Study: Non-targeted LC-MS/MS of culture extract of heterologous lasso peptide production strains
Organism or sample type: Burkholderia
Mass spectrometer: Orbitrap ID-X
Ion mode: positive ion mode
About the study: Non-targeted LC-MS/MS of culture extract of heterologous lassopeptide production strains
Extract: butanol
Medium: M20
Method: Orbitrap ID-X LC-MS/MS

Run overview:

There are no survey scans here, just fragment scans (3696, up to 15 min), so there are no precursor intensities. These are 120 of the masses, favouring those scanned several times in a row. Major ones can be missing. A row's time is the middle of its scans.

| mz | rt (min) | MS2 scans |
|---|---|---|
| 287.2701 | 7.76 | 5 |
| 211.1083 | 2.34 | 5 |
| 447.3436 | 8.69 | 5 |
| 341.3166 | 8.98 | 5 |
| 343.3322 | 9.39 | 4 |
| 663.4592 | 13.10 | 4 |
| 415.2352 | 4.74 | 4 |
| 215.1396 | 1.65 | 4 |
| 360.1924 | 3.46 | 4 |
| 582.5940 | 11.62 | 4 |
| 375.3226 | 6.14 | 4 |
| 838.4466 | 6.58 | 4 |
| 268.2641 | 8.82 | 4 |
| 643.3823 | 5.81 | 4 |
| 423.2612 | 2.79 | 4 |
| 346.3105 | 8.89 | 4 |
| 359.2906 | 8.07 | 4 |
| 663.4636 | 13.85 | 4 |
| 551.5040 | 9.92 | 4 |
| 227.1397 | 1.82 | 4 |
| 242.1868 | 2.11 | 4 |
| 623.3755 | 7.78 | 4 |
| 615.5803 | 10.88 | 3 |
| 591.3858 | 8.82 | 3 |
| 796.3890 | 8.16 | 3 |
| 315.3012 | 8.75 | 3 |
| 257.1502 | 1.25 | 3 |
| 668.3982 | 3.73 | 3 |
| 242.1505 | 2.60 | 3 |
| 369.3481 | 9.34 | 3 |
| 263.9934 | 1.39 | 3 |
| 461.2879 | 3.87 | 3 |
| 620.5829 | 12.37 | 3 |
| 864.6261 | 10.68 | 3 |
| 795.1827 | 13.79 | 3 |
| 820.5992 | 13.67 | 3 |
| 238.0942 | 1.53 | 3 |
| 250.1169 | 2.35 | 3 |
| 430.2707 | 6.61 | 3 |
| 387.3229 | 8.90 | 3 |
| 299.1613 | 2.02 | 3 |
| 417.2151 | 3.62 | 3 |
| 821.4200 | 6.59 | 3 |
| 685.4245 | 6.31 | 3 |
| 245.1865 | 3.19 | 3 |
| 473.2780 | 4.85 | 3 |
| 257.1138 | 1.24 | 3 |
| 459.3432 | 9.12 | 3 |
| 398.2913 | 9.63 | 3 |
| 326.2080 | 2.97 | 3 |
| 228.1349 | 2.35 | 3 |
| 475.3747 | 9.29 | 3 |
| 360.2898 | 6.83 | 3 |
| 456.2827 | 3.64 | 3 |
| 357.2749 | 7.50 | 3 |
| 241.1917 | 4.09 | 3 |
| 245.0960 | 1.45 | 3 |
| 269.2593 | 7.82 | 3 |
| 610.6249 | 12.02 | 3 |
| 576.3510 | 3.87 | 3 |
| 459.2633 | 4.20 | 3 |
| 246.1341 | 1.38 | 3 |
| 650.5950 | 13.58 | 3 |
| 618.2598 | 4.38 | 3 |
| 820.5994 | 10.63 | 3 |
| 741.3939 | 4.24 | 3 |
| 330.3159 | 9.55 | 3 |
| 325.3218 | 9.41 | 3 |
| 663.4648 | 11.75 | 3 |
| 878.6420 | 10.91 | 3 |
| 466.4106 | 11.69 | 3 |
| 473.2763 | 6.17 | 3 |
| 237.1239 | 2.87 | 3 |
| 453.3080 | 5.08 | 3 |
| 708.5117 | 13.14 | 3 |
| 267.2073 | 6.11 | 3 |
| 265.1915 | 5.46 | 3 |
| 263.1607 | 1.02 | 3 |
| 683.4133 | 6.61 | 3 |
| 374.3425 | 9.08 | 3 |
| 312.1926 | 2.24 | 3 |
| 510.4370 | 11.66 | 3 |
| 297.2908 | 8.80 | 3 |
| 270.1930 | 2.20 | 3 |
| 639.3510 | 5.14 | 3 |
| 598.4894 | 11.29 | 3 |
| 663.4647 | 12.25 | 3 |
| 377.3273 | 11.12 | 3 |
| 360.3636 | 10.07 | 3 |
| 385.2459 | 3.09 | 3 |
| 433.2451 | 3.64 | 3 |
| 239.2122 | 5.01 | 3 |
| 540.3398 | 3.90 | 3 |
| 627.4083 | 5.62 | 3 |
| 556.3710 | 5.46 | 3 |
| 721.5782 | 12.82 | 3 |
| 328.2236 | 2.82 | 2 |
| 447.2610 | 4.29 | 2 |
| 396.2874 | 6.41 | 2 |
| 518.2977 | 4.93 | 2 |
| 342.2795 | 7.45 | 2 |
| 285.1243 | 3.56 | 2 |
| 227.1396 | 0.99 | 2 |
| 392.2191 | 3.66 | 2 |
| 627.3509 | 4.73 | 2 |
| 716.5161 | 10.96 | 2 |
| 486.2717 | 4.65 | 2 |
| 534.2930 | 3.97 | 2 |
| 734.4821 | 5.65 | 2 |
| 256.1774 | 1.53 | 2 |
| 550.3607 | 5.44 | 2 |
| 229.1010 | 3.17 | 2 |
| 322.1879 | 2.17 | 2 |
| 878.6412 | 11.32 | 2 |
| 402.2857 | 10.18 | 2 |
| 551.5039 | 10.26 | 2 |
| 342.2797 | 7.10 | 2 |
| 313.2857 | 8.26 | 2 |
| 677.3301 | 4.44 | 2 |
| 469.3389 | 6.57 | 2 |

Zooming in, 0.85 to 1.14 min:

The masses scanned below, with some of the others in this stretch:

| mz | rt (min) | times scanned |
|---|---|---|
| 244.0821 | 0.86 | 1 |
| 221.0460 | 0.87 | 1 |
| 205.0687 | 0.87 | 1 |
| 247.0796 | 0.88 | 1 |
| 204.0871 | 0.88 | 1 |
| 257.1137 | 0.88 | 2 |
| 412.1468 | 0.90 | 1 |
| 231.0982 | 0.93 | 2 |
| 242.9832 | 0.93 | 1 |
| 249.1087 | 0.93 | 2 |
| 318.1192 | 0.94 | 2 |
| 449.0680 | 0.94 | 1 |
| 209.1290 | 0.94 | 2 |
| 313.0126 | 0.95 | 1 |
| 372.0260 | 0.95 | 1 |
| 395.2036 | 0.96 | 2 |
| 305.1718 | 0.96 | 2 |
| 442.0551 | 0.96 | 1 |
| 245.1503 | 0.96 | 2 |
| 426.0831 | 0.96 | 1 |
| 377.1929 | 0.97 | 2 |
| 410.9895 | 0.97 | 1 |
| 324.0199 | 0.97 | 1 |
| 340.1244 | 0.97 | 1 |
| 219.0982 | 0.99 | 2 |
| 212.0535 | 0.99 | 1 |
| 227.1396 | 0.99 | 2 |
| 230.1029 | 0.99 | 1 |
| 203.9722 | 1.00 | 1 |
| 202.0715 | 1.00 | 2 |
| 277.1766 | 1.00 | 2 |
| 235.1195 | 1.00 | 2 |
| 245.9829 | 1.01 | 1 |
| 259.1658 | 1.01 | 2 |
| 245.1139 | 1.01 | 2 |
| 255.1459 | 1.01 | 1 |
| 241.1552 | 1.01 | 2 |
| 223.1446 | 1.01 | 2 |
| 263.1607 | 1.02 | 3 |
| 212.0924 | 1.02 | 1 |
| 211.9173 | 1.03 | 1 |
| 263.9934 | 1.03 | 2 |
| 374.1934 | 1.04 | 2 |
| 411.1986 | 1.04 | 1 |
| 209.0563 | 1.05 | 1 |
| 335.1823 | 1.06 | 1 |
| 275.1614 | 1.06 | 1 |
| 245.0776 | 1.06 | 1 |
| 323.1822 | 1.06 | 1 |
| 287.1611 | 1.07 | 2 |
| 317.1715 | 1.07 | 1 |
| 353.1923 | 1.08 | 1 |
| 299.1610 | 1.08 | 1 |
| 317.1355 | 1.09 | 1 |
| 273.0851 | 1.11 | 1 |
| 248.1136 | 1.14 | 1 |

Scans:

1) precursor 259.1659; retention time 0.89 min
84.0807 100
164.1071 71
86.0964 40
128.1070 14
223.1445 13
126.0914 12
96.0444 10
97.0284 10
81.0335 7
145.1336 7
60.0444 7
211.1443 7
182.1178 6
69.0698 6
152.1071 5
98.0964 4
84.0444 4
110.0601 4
C12H23N2O4+; most likely C12H22N2O4 as [M+H]+. No structure assigned.
Peak formulas, by exact mass:
  60.0444 C2H6NO+ loss of C10H17NO3
  69.0698 C5H9+ loss of C7H14N2O4
  81.0335 C5H5O+ loss of C7H18N2O3
  84.0444 C4H6NO+ loss of C8H17NO3
  84.0807 C5H10N+ loss of C7H13NO4
  86.0964 C5H12N+ loss of C7H11NO4
  96.0444 C5H6NO+ loss of C7H17NO3
  97.0284 C5H5O2+ loss of C7H18N2O2
  98.0964 C6H12N+ loss of C6H11NO4
  110.0601 C6H8NO+ loss of C6H15NO3
  126.0914 C7H12NO+ loss of C5H11NO3
  128.1070 C7H14NO+ loss of C5H9NO3
  145.1336 C7H17N2O+ loss of C5H6O3
  152.1071 C9H14NO+ loss of C3H9NO3
  164.1071 C10H14NO+
  182.1178 C10H16NO2+ loss of C2H7NO2
  211.1443 C11H19N2O2+ loss of CH4O2
  223.1445 C12H19N2O2+ loss of 2 H2O

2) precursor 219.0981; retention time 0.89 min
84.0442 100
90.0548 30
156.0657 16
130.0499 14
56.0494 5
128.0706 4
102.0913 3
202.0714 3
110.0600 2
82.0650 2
Tentative: Gamma-Glutamylalanine (C8H14N2O5, [M+H]+), CC(NC(=O)CCC(N)C(=O)O)C(=O)O, or a close isomer.
Peak formulas, by exact mass:
  56.0494 C3H6N+ loss of C5H9NO5
  82.0650 C5H8N+ loss of C3H7NO5
  84.0442 C4H6NO+ loss of C4H9NO4
  90.0548 C3H8NO2+ loss of C5H7NO3
  110.0600 C6H8NO+ loss of C2H7NO4
  128.0706 C6H10NO2+ loss of C2H5NO3
  130.0499 C5H8NO3+ loss of C3H7NO2
  156.0657 C7H10NO3+ loss of CH5NO2
  202.0714 C8H12NO5+ loss of NH3

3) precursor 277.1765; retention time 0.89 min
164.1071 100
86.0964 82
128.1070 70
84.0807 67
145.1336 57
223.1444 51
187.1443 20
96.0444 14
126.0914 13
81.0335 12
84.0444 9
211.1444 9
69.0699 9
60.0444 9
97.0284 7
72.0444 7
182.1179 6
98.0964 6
C12H25N2O5+; most likely C12H24N2O5 as [M+H]+. No structure assigned.
Peak formulas, by exact mass:
  60.0444 C2H6NO+
  69.0699 C5H9+
  72.0444 C3H6NO+
  81.0335 C5H5O+
  84.0444 C4H6NO+ loss of C8H19NO4
  84.0807 C5H10N+ loss of C7H15NO5
  86.0964 C5H12N+ loss of C7H13NO5
  96.0444 C5H6NO+
  97.0284 C5H5O2+
  98.0964 C6H12N+ loss of C6H13NO5
  126.0914 C7H12NO+ loss of C5H13NO4
  128.1070 C7H14NO+ loss of C5H11NO4
  145.1336 C7H17N2O+ loss of C5H8O4
  164.1071 C10H14NO+
  182.1179 C10H16NO2+
  187.1443 C9H19N2O2+ loss of C3H6O3
  211.1444 C11H19N2O2+
  223.1444 C12H19N2O2+ loss of 3 H2O

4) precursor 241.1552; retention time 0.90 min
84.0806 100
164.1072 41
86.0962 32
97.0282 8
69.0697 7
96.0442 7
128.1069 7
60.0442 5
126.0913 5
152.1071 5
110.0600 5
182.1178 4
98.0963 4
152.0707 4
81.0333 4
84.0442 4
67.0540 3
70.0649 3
Comes out with scan 1, and the two masses fit one molecule, C12H22N2O4, as [M+H]+ there and [M+H-H2O]+ here. That would make the ion C12H21N2O3+.
Peak formulas, by exact mass:
  60.0442 C2H6NO+ loss of C10H15NO2
  69.0697 C5H9+ loss of C7H12N2O3
  84.0806 C5H10N+ loss of C7H11NO3
  86.0962 C5H12N+ loss of C7H9NO3
  96.0442 C5H6NO+ loss of C7H15NO2
  97.0282 C5H5O2+ loss of C7H16N2O
  110.0600 C6H8NO+ loss of C6H13NO2
  126.0913 C7H12NO+ loss of C5H9NO2
  128.1069 C7H14NO+ loss of C5H7NO2
  152.1071 C9H14NO+ loss of C3H7NO2
  164.1072 C10H14NO+ loss of C2H7NO2
  182.1178 C10H16NO2+ loss of C2H5NO

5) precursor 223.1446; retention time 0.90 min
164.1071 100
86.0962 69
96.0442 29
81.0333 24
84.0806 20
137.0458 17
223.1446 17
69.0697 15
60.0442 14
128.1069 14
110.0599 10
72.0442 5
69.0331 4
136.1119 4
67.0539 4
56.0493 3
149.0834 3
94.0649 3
Appears at about the same time as scan 1, and the two masses fit one molecule, C12H22N2O4, as [M+H]+ there and [M+H-2H2O]+ here. The ion is then C12H19N2O2+.
Peak formulas, by exact mass:
  60.0442 C2H6NO+ loss of C10H13NO
  69.0697 C5H9+ loss of C7H10N2O2
  72.0442 C3H6NO+ loss of C9H13NO
  81.0333 C5H5O+ loss of C7H14N2O
  84.0806 C5H10N+ loss of C7H9NO2
  86.0962 C5H12N+ loss of C7H7NO2
  96.0442 C5H6NO+ loss of C7H13NO
  110.0599 C6H8NO+ loss of C6H11NO
  128.1069 C7H14NO+ loss of C5H5NO
  164.1071 C10H14NO+ loss of C2H5NO
  223.1446 C12H19N2O2+ precursor

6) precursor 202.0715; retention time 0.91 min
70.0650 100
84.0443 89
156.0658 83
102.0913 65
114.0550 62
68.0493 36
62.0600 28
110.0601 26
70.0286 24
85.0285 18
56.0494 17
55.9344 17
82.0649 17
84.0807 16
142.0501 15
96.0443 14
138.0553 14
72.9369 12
Appears at about the same time as scan 2, and together they fit one molecule, C8H14N2O5, as [M+H]+ there and [M+H-NH3]+ here. So this ion is probably C8H12NO5+.
Peak formulas, by exact mass:
  56.0494 C3H6N+ loss of C5H6O5
  62.0600 C2H8NO+ loss of C6H4O4
  68.0493 C4H6N+ loss of C4H6O5
  70.0286 C3H4NO+ loss of C5H8O4
  70.0650 C4H8N+ loss of C4H4O5
  82.0649 C5H8N+ loss of C3H4O5
  84.0443 C4H6NO+ loss of C4H6O4
  84.0807 C5H10N+ loss of C3H2O5
  85.0285 C4H5O2+ loss of C4H7NO3
  96.0443 C5H6NO+ loss of C3H6O4
  102.0913 C5H12NO+ loss of C3O4
  110.0601 C6H8NO+ loss of C2H4O4
  114.0550 C5H8NO2+ loss of C3H4O3
  138.0553 C7H8NO2+ loss of CH2O2 + H2O
  142.0501 C6H8NO3+ loss of C2H4O2
  156.0658 C7H10NO3+ loss of CH2O2
Chance of each structure:
  1-(2-carboxyethyl)-5-oxopyrrolidine-2-carboxylic acid, O=C(O)CCN1C(=O)CCC1C(=O)O as [M+H]+, p=29%
  2-(1-carboxyethylamino)pentanedioic acid, CC(NC(CCC(=O)O)C(=O)O)C(=O)O as [M+H-H2O]+, p=4%
  other, p=67%

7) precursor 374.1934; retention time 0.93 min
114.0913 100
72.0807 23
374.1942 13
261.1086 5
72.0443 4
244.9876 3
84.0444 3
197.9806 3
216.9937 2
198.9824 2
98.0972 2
By mass alone: 114.0913 C6H12NO+, 72.0807 C4H10N+. Formula candidates: C16H28N3O7+, score 0.39.

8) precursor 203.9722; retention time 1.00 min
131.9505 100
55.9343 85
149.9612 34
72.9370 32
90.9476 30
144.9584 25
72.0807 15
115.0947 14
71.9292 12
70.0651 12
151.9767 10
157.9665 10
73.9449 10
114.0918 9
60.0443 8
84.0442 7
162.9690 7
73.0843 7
Reads as inorganic or metal-containing ion.

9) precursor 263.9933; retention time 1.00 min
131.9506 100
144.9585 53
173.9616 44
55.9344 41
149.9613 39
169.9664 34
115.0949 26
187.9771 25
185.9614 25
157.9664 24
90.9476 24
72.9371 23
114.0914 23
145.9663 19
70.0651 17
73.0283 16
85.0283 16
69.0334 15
Reads as inorganic or metal-containing ion.

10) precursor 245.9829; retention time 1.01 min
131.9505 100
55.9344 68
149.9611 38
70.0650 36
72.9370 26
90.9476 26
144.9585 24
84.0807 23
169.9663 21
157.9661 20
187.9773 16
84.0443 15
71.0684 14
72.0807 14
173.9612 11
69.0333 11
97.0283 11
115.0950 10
Reads as inorganic or metal-containing ion.

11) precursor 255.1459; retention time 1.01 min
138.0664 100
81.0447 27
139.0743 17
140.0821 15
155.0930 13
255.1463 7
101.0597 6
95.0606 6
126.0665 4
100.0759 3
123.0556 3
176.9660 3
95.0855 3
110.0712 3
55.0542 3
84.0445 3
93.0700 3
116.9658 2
Tentative composition C11H19N4O3+.
Peak formulas, by exact mass:
  81.0447 C4H5N2+ loss of C7H14N2O3
  95.0606 C5H7N2+ loss of C6H12N2O3
  101.0597 C5H9O2+ loss of C6H10N4O
  138.0664 C6H8N3O+ loss of C5H11NO2
  139.0743 C6H9N3O+•
  140.0821 C6H10N3O+ loss of C5H9NO2
  155.0930 C6H11N4O+ loss of C5H8O2
  255.1463 C11H19N4O3+ precursor

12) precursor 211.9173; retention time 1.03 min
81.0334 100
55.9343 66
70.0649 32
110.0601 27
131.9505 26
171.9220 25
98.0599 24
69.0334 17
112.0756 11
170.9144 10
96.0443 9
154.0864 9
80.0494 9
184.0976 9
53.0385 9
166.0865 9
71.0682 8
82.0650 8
Reads as iron adduct ion (FeC3H5O5Cl+).

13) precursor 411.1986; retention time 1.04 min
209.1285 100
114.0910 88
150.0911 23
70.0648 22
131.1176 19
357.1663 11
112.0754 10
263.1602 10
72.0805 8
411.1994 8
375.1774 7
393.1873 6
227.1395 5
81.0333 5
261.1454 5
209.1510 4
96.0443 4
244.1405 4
Neutral losses: 3 H2O to 357.1663. Formula candidates: C16H31N2O10+, score 0.70. The first would be C16H30N2O10 as [M+H]+. Assuming C16H31N2O10+: peaks explained: 393.1873 C16H29N2O9+, 375.1774 C16H27N2O8+, 357.1663 C16H25N2O7+, 263.1602 C11H23N2O5+, 261.1454 C11H21N2O5+, 227.1395 C11H19N2O3+, 209.1285 C11H17N2O2+, 150.0911 C9H12NO+, 131.1176 C6H15N2O+, 114.0910 C6H12NO+, 112.0754 C6H10NO+, 96.0443 C5H6NO+, 81.0333 C5H5O+, 72.0805 C4H10N+, 70.0648 C4H8N+.

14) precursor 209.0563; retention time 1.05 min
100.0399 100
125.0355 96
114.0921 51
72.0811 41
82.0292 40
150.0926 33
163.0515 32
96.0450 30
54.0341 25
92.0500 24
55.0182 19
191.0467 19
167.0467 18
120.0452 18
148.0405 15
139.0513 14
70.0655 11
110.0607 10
Composition C9H9N2O4+; not identified further.
Peak formulas, by exact mass:
  54.0341 C3H4N+ loss of C6H5NO4
  55.0182 C3H3O+ loss of C6H6N2O3
  82.0292 C4H4NO+ loss of C5H5NO3
  92.0500 C6H6N+ loss of C3H3NO4
  96.0450 C5H6NO+ loss of C4H3NO3
  100.0399 C4H6NO2+ loss of C5H3NO2
  110.0607 C6H8NO+ loss of C3HNO3
  120.0452 C7H6NO+ loss of C2H3NO3
  125.0355 C5H5N2O2+ loss of C4H4O2

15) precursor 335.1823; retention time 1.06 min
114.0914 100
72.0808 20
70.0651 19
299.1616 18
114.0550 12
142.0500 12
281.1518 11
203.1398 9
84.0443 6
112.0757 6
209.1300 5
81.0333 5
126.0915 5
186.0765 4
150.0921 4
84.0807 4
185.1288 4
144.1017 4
Tentative composition C14H27N2O7+. Another ion of the same compound would help confirm this.
Peak formulas, by exact mass:
  70.0651 C4H8N+
  72.0808 C4H10N+
  81.0333 C5H5O+
  84.0443 C4H6NO+
  84.0807 C5H10N+
  112.0757 C6H10NO+
  114.0550 C5H8NO2+
  114.0914 C6H12NO+
  126.0915 C7H12NO+
  142.0500 C6H8NO3+ loss of C8H19NO4
  150.0921 C9H12NO+
  185.1288 C9H17N2O2+ loss of C5H10O5
  186.0765 C8H12NO4+ loss of C6H15NO3
  203.1398 C9H19N2O3+ loss of C5H8O4
  299.1616 C14H23N2O5+ loss of 2 H2O

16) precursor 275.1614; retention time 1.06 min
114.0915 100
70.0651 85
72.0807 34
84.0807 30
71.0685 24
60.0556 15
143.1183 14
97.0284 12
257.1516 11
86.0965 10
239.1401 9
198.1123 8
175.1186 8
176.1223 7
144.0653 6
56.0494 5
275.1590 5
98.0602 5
Neutral losses: C5H8O4 to 143.1183, C8H13NO5 to 72.0807. By mass alone: 144.0653 C6H10NO3+, 143.1183 C7H15N2O+, 114.0915 C6H12NO+, 97.0284 C5H5O2+, 86.0965 C5H12N+, 84.0807 C5H10N+, 72.0807 C4H10N+, 70.0651 C4H8N+, 56.0494 C3H6N+. Commonly read as 84.0807 (lysine or pipecolate immonium), 70.0651 (proline immonium), though other structures fit. Formula candidates: C12H23N2O5+, score 0.33.

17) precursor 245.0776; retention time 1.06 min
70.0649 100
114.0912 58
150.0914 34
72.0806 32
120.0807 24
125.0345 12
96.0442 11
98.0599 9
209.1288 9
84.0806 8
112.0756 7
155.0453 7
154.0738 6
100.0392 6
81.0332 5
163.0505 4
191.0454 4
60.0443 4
Tentative composition C9H13N2O6+. Another ion of the same compound would help confirm this.
Peak formulas, by exact mass:
  70.0649 C4H8N+ loss of C5H5NO6
  72.0806 C4H10N+ loss of C5H3NO6
  81.0332 C5H5O+ loss of C4H8N2O5
  84.0806 C5H10N+ loss of C4H3NO6
  96.0442 C5H6NO+ loss of C4H7NO5
  98.0599 C5H8NO+ loss of C4H5NO5
  100.0392 C4H6NO2+ loss of C5H7NO4
  112.0756 C6H10NO+ loss of C3H3NO5
  114.0912 C6H12NO+ loss of C3HNO5
  120.0807 C8H10N+ loss of CH3NO6
  125.0345 C5H5N2O2+ loss of C4H8O4
  155.0453 C6H7N2O3+ loss of C3H6O3
  163.0505 C8H7N2O2+
  191.0454 C9H7N2O3+ loss of 3 H2O

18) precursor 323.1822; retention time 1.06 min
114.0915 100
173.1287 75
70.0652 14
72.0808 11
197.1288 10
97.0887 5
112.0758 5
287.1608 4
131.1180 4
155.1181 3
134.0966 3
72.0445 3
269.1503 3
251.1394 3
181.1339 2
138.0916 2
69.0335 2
Ion C13H27N2O7+; neutral C13H26N2O7, RDBE 2; structure open.
Peak formulas, by exact mass:
  70.0652 C4H8N+
  72.0808 C4H10N+
  112.0758 C6H10NO+
  114.0915 C6H12NO+
  131.1180 C6H15N2O+ loss of C7H12O6
  173.1287 C8H17N2O2+ loss of C5H10O5
  197.1288 C10H17N2O2+
  287.1608 C13H23N2O5+ loss of 2 H2O

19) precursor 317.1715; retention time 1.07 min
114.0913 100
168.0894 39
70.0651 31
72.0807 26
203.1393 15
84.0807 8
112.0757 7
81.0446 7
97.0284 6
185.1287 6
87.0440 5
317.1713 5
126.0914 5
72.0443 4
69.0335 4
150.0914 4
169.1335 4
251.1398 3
C14H25N2O6+; most likely C14H24N2O6 as [M+H]+. No structure assigned.
Peak formulas, by exact mass:
  69.0335 C4H5O+
  70.0651 C4H8N+
  72.0443 C3H6NO+
  72.0807 C4H10N+
  81.0446 C4H5N2+
  84.0807 C5H10N+
  87.0440 C4H7O2+
  97.0284 C5H5O2+
  112.0757 C6H10NO+
  114.0913 C6H12NO+
  126.0914 C7H12NO+ loss of C7H13NO5
  150.0914 C9H12NO+ loss of C5H13NO5
  168.0894 C8H12N2O2+•
  185.1287 C9H17N2O2+ loss of C5H8O4
  203.1393 C9H19N2O3+ loss of C5H6O3
  317.1713 C14H25N2O6+ precursor

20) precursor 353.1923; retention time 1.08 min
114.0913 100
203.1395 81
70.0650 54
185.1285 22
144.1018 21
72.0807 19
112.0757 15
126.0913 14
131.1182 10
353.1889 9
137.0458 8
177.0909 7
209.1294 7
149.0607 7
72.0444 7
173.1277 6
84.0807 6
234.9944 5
Tentative composition C13H26N6NaO4+. Another ion of the same compound would help confirm this.
Peak formulas, by exact mass:
  70.0650 C4H8N+
  72.0444 C3H6NO+
  72.0807 C4H10N+
  84.0807 C5H10N+
  112.0757 C6H10NO+
  114.0913 C6H12NO+
  126.0913 C7H12NO+
  131.1182 C6H15N2O+
  137.0458 C5H5N4O+
  144.1018 C7H14NO2+
  149.0607 C9H9O2+
  173.1277 C8H17N2O2+ loss of C5H9N4NaO2
  185.1285 C9H17N2O2+ loss of C4H9N4NaO2
  203.1395 C9H19N2O3+ loss of C4H7N4NaO
  209.1294 C11H17N2O2+ loss of C2H9N4NaO2
  353.1889 C13H26N6NaO4+ precursor

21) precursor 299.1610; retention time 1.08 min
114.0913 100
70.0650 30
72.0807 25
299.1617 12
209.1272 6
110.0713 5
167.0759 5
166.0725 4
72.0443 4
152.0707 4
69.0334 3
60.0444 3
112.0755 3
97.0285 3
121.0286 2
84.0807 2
Comes out with scan 19, and together they fit one molecule, C14H24N2O6, as [M+H]+ there and [M+H-H2O]+ here. The ion is then C14H23N2O5+.
Peak formulas, by exact mass:
  70.0650 C4H8N+
  72.0807 C4H10N+
  114.0913 C6H12NO+ loss of C8H11NO4
  299.1617 C14H23N2O5+ precursor

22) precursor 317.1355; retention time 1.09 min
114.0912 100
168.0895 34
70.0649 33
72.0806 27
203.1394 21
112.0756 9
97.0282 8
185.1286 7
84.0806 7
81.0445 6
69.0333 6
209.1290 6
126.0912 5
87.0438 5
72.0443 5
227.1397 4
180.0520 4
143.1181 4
By mass alone: 112.0756 C6H10NO+, 87.0438 C4H7O2+, 84.0806 C5H10N+, 81.0445 C4H5N2+, 72.0806 C4H10N+, 70.0649 C4H8N+. Commonly read as 70.0649 (proline immonium), though other structures fit. Formula candidates: C13H21N2O7+, score 0.44.

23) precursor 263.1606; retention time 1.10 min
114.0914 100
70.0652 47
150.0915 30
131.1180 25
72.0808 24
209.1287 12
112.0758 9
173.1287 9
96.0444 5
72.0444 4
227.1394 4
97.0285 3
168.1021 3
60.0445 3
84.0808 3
C11H23N2O5+; most likely C11H22N2O5 as [M+H]+. No structure assigned.
Peak formulas, by exact mass:
  70.0652 C4H8N+ loss of C7H15NO5
  72.0444 C3H6NO+ loss of C8H17NO4
  72.0808 C4H10N+ loss of C7H13NO5
  96.0444 C5H6NO+
  112.0758 C6H10NO+ loss of C5H13NO4
  114.0914 C6H12NO+ loss of C5H11NO4
  131.1180 C6H15N2O+ loss of C5H8O4
  150.0915 C9H12NO+
  173.1287 C8H17N2O2+ loss of C3H6O3
  209.1287 C11H17N2O2+ loss of 3 H2O

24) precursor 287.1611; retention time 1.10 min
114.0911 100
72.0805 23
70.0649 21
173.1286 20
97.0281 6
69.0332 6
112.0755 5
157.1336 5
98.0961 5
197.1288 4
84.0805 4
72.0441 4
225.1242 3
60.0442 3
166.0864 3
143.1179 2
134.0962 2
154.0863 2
Formula candidates: C13H23N2O5+, score 0.75. The first would be C13H22N2O5 as [M+H]+. Assuming C13H23N2O5+: fragment formulas: 197.1288 C10H17N2O2+, 173.1286 C8H17N2O2+, 157.1336 C8H17N2O+, 114.0911 C6H12NO+, 112.0755 C6H10NO+, 98.0961 C6H12N+, 97.0281 C5H5O2+, 84.0805 C5H10N+, 72.0805 C4H10N+, 70.0649 C4H8N+, 69.0332 C4H5O+.

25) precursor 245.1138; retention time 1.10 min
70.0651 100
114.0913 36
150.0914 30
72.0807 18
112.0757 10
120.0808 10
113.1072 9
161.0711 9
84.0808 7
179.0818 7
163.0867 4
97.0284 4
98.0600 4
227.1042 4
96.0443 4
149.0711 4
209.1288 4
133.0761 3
Tentative composition C10H17N2O5+.
Peak formulas, by exact mass:
  70.0651 C4H8N+ loss of C6H9NO5
  72.0807 C4H10N+ loss of C6H7NO5
  84.0808 C5H10N+ loss of C5H7NO5
  97.0284 C5H5O2+ loss of C5H12N2O3
  112.0757 C6H10NO+ loss of C4H7NO4
  113.1072 C6H13N2+ loss of C4H4O5
  114.0913 C6H12NO+ loss of C4H5NO4
  120.0808 C8H10N+ loss of C2H7NO5
  150.0914 C9H12NO+ loss of CH5NO4
  161.0711 C9H9N2O+
  163.0867 C9H11N2O+
  179.0818 C9H11N2O2+

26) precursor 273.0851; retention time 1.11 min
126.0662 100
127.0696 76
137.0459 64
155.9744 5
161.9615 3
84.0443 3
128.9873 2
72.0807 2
Tentative composition C12H14N2NaO4+. Another ion of the same compound would help confirm this.

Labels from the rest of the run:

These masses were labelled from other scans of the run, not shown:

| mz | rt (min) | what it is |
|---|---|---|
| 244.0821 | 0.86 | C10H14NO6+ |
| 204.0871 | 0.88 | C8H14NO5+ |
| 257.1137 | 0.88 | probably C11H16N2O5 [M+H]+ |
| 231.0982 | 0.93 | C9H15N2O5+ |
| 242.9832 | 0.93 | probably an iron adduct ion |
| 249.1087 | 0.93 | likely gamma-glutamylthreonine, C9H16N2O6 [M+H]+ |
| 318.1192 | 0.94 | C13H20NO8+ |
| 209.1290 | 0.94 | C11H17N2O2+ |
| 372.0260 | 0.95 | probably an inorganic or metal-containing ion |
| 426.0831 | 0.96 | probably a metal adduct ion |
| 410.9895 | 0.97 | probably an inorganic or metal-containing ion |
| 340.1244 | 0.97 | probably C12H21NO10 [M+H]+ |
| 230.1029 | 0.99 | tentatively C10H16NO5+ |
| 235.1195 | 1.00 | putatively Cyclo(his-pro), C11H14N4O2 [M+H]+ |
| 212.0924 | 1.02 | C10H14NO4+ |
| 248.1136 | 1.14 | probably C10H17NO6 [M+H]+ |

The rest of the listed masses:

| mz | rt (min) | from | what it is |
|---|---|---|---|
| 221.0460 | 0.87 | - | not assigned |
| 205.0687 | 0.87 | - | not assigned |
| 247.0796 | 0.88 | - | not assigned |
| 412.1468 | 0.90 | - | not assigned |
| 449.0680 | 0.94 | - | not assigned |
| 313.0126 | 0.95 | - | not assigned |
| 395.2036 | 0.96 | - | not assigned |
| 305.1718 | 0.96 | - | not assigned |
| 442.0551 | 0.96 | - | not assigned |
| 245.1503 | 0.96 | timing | probably [M+H-H2O]+ of the molecule that gives 263.1607 (C11H22N2O5) |
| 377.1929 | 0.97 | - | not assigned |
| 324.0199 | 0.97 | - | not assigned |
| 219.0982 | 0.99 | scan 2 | tentatively Gamma-Glutamylalanine or an isomer, C8H14N2O5 [M+H]+ |
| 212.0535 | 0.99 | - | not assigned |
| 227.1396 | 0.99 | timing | probably [M+H-2H2O]+ of the molecule that gives 263.1607 (C11H22N2O5) |
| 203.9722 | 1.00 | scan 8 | probably an inorganic or metal-containing ion |
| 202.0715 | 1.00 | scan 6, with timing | probably [M+H-NH3]+ of the molecule that gives 219.0982 (tentatively Gamma-Glutamylalanine or an isomer) |
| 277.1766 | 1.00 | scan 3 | probably C12H24N2O5 [M+H]+ |
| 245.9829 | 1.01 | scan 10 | probably an inorganic or metal-containing ion |
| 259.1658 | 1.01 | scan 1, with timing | probably [M+H-H2O]+ of the molecule that gives 277.1766 (C12H24N2O5) |
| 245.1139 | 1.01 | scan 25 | tentatively C10H17N2O5+ |
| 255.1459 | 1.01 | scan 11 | tentatively C11H19N4O3+ |
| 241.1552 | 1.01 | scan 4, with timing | probably [M+H-2H2O]+ of the molecule that gives 277.1766 (C12H24N2O5) |
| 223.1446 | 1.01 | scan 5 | C12H19N2O2+ |
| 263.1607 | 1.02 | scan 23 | probably C11H22N2O5 [M+H]+ |
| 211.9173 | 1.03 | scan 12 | probably an iron adduct ion |
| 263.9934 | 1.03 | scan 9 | probably an inorganic or metal-containing ion |
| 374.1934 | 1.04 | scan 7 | not assigned |
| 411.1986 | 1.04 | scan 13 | not assigned |
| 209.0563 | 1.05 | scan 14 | C9H9N2O4+ |
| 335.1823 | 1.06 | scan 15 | tentatively C14H27N2O7+ |
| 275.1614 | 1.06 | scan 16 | not assigned |
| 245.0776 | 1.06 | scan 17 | tentatively C9H13N2O6+ |
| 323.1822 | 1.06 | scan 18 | C13H27N2O7+ |
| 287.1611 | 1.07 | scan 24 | not assigned |
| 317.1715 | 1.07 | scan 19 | probably C14H24N2O6 [M+H]+ |
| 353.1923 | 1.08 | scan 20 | tentatively C13H26N6NaO4+ |
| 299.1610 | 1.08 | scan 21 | tentatively C14H23N2O5+ |
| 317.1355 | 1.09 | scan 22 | not assigned |
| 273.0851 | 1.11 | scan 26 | tentatively C12H14N2NaO4+ |

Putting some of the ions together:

- At 0.99 min, 2 masses probably come from one molecule, tentatively Gamma-Glutamylalanine or an isomer (C8H14N2O5): 219.0982 [M+H]+ and 202.0715 [M+H-NH3]+.
- At 1.00 min, 3 masses probably come from one molecule, C12H24N2O5: 277.1766 [M+H]+, 259.1658 [M+H-H2O]+ and 241.1552 [M+H-2H2O]+.
- At 1.02 min, 3 masses probably come from one molecule, C11H22N2O5: 263.1607 [M+H]+, 245.1503 [M+H-H2O]+ and 227.1396 [M+H-2H2O]+.